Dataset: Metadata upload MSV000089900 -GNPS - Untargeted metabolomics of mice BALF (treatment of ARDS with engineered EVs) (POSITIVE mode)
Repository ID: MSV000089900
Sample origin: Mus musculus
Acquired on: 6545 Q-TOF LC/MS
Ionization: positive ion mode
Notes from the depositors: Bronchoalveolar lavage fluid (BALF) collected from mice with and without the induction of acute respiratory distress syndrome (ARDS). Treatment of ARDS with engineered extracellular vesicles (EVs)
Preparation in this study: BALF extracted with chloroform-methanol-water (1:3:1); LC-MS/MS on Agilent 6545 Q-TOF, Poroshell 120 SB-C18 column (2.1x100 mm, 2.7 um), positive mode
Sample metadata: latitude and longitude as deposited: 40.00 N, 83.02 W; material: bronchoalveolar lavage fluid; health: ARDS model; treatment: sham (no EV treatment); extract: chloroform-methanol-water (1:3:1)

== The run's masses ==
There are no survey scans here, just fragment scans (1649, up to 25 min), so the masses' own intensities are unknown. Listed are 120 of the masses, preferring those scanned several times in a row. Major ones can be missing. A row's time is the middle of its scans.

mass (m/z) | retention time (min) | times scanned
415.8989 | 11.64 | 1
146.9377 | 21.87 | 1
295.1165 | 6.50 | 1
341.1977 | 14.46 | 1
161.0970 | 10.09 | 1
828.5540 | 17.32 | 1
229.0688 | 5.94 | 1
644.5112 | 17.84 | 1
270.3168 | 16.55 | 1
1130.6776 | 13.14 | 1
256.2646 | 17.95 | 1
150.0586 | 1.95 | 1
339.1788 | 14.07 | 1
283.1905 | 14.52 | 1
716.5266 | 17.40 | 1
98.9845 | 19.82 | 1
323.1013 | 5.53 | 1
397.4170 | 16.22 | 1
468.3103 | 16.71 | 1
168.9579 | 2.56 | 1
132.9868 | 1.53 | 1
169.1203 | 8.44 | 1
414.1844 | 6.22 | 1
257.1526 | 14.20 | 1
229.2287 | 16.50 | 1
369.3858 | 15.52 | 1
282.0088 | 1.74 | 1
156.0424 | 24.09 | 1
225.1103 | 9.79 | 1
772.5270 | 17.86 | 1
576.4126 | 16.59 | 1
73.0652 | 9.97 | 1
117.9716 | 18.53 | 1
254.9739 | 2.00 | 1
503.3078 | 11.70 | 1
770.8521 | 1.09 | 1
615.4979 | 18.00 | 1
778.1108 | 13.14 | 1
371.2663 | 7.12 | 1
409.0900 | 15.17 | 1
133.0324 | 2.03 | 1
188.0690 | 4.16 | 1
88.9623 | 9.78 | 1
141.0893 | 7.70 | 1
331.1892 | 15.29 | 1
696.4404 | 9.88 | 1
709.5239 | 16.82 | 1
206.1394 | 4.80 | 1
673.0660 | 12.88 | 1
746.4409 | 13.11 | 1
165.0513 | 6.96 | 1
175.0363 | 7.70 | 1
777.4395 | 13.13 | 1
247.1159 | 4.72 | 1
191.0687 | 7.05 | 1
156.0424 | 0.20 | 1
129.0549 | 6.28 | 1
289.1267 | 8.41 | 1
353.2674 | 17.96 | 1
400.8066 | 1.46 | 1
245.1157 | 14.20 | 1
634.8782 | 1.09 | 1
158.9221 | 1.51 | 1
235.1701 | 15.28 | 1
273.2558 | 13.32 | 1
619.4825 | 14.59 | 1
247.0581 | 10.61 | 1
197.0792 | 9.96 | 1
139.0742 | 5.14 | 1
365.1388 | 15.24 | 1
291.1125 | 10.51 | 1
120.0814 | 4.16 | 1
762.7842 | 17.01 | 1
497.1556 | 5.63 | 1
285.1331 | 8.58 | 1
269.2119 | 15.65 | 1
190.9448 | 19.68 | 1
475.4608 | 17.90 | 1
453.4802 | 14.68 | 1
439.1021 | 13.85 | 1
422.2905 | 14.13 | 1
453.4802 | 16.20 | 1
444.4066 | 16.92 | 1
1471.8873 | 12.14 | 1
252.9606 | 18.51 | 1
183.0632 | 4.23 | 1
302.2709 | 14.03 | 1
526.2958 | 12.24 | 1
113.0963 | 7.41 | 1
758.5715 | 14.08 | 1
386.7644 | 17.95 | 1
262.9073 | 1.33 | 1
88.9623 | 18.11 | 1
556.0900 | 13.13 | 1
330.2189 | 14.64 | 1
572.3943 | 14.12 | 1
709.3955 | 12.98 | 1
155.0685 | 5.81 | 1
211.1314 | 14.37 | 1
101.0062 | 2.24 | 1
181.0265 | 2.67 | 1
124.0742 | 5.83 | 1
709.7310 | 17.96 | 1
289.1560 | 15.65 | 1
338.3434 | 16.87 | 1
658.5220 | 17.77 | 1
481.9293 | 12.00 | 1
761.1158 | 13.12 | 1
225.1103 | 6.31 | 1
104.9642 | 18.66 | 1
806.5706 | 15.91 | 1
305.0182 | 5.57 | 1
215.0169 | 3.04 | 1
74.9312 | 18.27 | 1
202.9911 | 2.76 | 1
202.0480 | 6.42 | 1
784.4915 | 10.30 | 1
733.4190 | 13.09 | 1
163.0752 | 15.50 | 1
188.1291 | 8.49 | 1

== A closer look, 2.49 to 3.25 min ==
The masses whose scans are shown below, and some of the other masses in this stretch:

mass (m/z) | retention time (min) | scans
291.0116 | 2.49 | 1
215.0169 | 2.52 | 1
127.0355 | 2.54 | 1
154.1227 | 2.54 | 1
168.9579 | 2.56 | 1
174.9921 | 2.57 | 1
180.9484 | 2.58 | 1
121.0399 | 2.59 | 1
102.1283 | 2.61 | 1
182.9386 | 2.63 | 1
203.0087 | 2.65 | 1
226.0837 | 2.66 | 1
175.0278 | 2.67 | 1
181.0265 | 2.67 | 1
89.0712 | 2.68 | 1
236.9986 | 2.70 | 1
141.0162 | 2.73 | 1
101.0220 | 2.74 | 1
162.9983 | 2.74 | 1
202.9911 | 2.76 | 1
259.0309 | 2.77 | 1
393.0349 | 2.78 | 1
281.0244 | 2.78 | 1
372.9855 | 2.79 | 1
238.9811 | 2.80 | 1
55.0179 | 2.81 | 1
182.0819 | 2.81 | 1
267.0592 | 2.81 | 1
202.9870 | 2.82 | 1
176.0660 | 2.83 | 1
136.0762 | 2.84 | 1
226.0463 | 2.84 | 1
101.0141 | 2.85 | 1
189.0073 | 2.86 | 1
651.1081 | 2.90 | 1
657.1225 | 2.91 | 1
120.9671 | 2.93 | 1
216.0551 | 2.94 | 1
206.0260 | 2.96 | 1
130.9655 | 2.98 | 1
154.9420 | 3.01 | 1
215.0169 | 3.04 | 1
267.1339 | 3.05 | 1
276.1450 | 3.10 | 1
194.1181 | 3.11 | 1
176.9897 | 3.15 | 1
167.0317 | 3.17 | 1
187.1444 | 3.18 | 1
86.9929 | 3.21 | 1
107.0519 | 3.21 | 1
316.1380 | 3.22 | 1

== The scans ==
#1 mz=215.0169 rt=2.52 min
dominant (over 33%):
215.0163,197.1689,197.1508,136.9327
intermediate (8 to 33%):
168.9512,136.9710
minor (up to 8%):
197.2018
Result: Likely inorganic or metal-containing ion. This scan alone may not settle the call. (p = 0.78)

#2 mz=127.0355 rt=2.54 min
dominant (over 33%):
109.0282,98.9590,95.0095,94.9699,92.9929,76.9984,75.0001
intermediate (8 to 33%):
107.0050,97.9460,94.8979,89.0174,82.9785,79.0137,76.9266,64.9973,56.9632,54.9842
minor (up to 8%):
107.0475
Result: Probably not a sample metabolite as such: magnesium adduct ion, MgC3H7N2O2+. (p = 0.71)

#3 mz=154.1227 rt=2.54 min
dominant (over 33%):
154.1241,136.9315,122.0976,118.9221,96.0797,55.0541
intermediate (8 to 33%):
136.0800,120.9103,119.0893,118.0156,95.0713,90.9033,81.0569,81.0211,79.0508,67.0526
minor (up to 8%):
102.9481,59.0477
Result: The ion is C9H16NO+. This scan alone may not settle the call.

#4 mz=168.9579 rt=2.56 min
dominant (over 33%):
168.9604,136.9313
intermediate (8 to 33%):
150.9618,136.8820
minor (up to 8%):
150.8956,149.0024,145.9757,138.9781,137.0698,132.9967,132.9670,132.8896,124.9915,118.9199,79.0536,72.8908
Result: Likely inorganic or metal-containing ion. (p = 0.80)

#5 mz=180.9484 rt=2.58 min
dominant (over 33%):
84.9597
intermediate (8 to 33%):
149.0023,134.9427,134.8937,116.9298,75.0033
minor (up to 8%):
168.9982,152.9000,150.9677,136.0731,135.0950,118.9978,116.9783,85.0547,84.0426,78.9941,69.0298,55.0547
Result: Likely inorganic or metal-containing ion. (p = 0.80)

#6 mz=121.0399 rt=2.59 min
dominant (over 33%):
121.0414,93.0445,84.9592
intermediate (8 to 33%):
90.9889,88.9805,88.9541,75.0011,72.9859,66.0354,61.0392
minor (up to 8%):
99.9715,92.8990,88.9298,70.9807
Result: The ion is C6H5N2O+. (p = 0.96).
Peak formulas, by exact mass:
93.0445 = C5H5N2+ (loss of CO)
121.0414 = C6H5N2O+ (precursor)

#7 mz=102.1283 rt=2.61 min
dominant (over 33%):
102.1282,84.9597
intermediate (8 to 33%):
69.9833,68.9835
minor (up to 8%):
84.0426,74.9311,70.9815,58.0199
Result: Ion formula probably C6H16N+. This scan alone may not settle the call. Much of the strong signal is not assigned to this ion.

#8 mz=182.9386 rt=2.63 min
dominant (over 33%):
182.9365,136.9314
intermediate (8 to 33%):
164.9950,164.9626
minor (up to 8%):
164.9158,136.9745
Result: Likely inorganic or metal-containing ion. (p = 0.80)

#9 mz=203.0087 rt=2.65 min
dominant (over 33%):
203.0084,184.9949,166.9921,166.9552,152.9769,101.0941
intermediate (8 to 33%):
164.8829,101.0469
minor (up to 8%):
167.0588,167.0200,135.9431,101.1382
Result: Ion formula probably C5H9NaO5P+. Another ion of the same compound would help confirm this. Much of the strong signal is not assigned to this ion.

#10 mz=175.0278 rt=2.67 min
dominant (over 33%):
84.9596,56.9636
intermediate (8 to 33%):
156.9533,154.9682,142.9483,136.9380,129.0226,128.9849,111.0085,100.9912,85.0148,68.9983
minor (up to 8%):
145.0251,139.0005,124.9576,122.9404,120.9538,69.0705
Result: Likely inorganic or metal-containing ion. (p = 0.80)

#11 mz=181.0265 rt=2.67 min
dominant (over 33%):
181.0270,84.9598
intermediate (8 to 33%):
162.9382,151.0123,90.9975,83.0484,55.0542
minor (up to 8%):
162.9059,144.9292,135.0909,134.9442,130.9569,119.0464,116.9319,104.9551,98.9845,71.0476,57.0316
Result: Ion formula probably C5H10O5P+. This scan alone may not settle the call.

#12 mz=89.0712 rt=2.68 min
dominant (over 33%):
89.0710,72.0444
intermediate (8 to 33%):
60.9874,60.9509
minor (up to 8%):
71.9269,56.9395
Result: C3H9N2O+; most likely C3H8N2O as [M+H]+. No structure assigned. (p = 0.78).
Structure candidates for C3H8N2O [M+H]+, most likely first:
1,1-Dimethylurea, CN(C)C(N)=O, p=14%
alaninamide, CC(N)C(N)=O, p=8%
beta-alaninamide, NCCC(N)=O, p=3%
something else, p=75%
Peak formulas, by exact mass:
72.0444 = C3H6NO+ (loss of NH3)
89.0710 = C3H9N2O+ (precursor)

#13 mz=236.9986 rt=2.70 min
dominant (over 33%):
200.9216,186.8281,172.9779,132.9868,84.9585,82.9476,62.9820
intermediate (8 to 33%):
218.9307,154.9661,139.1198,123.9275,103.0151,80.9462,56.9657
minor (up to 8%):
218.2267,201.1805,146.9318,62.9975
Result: Likely inorganic or metal-containing ion. (p = 0.65)

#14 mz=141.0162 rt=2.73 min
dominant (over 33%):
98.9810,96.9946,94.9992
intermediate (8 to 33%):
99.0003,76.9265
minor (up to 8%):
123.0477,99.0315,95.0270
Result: Ion formula probably C4H6NaO4+. Another ion of the same compound would help confirm this. Much of the strong signal is not assigned to this ion.

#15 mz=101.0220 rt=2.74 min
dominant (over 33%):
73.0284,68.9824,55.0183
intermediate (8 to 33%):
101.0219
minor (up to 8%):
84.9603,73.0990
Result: C4H5O3+; most likely C4H4O3 as [M+H]+. No structure assigned. (p = 0.83).
Peak formulas, by exact mass:
55.0183 = C3H3O+ (loss of CH2O2)
73.0284 = C3H5O2+ (loss of CO)

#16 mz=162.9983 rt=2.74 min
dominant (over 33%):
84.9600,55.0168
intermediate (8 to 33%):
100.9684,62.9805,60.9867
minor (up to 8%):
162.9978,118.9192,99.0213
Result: Likely inorganic or metal-containing ion. (p = 0.80)

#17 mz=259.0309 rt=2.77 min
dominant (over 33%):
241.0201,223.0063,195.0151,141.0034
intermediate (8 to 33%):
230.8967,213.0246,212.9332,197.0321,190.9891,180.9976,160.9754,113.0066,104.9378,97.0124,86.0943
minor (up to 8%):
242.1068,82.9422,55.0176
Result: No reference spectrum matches. No confident formula. Losses from the precursor: H2O to 241.0201, CH2O2 to 213.0246, CH2O2 + H2O to 195.0151.

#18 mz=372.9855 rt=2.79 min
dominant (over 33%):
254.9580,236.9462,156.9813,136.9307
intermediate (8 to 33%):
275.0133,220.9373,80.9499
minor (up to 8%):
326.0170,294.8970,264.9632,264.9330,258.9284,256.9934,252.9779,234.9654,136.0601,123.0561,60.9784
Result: Likely inorganic or metal-containing ion. (p = 0.80)

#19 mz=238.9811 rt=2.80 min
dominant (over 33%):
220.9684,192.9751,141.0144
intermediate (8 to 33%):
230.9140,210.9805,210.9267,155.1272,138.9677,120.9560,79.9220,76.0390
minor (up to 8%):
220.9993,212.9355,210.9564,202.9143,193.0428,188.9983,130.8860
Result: Likely inorganic or metal-containing ion. (p = 0.65)

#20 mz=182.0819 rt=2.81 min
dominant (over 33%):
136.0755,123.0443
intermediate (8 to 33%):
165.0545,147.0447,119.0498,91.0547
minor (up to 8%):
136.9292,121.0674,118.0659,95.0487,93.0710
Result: The ion is C9H12NO3+. (p = 1.00). Class: Carboxylic acids and derivatives.
Peak formulas, by exact mass:
91.0547 = C7H7+ (loss of C2H5NO3)
118.0659 = C8H8N+ (loss of CH2O2 + H2O)
119.0498 = C8H7O+ (loss of CH5NO2)
123.0443 = C7H7O2+ (loss of C2H5NO)
136.0755 = C8H10NO+ (loss of CH2O2)
147.0447 = C9H7O2+ (loss of H2O + NH3)
165.0545 = C9H9O3+ (loss of NH3)

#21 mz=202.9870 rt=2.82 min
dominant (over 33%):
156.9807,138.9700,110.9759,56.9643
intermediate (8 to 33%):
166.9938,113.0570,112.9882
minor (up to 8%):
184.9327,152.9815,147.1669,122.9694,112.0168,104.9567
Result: Likely inorganic or metal-containing ion. (p = 0.80)

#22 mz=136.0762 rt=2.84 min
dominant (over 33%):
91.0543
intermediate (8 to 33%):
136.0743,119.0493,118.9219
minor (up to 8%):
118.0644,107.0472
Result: The ion is C8H10NO+. (p = 0.98). Class: Phenols. This scan alone may not settle the call.
Peak formulas, by exact mass:
91.0543 = C7H7+ (loss of CH3NO)
119.0493 = C8H7O+ (loss of NH3)

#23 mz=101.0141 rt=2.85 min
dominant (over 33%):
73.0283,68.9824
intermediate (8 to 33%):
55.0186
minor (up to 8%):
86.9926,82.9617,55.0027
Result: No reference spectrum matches. No confident formula.

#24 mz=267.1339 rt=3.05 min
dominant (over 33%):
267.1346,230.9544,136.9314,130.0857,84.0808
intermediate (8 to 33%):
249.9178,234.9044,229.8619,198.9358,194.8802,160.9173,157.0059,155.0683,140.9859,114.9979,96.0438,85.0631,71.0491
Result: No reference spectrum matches. No confident formula.

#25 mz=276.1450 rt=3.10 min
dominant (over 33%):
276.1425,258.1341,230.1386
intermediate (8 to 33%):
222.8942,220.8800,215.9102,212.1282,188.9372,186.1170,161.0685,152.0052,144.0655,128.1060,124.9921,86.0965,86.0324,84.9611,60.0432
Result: The ion is C12H22NO6+. (p = 0.98).
Peak formulas, by exact mass:
86.0965 = C5H12N+
144.0655 = C6H10NO3+
212.1282 = C11H18NO3+ (loss of CH2O2 + H2O)
230.1386 = C11H20NO4+ (loss of CH2O2)
258.1341 = C12H20NO5+ (loss of H2O)
276.1425 = C12H22NO6+ (precursor)

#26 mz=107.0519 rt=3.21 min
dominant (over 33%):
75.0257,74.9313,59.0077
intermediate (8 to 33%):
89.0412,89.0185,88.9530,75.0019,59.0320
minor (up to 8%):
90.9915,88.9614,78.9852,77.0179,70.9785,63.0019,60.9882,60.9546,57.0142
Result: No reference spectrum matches. No confident formula. Losses from the precursor: H2O to 89.0412, CH4O to 75.0257.

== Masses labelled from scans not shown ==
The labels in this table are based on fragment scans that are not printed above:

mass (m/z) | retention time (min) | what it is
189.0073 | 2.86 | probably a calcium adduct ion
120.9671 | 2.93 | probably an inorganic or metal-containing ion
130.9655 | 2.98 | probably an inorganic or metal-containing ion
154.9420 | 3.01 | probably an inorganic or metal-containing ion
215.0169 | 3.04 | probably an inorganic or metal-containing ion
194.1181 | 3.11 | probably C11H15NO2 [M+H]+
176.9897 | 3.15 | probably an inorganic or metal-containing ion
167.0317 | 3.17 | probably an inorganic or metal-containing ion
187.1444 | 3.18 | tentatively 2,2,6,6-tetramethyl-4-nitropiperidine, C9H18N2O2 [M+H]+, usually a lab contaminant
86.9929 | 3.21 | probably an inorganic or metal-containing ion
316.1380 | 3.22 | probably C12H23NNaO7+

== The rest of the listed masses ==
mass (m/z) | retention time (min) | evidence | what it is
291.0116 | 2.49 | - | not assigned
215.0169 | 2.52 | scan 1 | probably an inorganic or metal-containing ion
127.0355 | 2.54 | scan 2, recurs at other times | probably a magnesium adduct ion (perhaps background, or a peak's tail)
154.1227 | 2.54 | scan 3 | probably C9H16NO+
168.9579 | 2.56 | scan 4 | probably an inorganic or metal-containing ion
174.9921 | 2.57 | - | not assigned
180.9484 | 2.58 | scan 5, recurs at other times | probably an inorganic or metal-containing ion (perhaps background, or a peak's tail)
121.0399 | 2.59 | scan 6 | C6H5N2O+
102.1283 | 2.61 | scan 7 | tentatively C6H16N+ (the spectrum may be mixed)
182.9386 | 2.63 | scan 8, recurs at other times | probably an inorganic or metal-containing ion (perhaps background, or a peak's tail)
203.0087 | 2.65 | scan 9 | tentatively C5H9NaO5P+ (the spectrum may be mixed)
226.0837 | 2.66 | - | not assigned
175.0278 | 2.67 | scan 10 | probably an inorganic or metal-containing ion
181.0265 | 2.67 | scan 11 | tentatively C5H10O5P+
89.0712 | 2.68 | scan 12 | probably C3H8N2O [M+H]+
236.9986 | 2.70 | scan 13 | probably an inorganic or metal-containing ion
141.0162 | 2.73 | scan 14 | tentatively C4H6NaO4+ (the spectrum may be mixed)
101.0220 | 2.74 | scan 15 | probably C4H4O3 [M+H]+
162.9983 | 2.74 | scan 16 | probably an inorganic or metal-containing ion
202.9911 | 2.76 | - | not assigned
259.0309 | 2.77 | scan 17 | not assigned
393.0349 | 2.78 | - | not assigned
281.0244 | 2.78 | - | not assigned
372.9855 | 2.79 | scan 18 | probably an inorganic or metal-containing ion
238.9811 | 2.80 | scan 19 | probably an inorganic or metal-containing ion
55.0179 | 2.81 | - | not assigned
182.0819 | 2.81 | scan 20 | C9H12NO3+
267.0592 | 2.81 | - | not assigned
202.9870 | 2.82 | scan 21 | probably an inorganic or metal-containing ion
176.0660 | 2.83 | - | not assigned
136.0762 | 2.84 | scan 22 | probably C8H10NO+
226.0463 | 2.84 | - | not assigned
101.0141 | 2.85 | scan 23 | not assigned
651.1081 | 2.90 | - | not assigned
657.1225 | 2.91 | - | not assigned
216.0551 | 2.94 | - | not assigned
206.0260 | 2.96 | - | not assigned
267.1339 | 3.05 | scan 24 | not assigned
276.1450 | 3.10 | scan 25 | C12H22NO6+
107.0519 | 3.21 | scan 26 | not assigned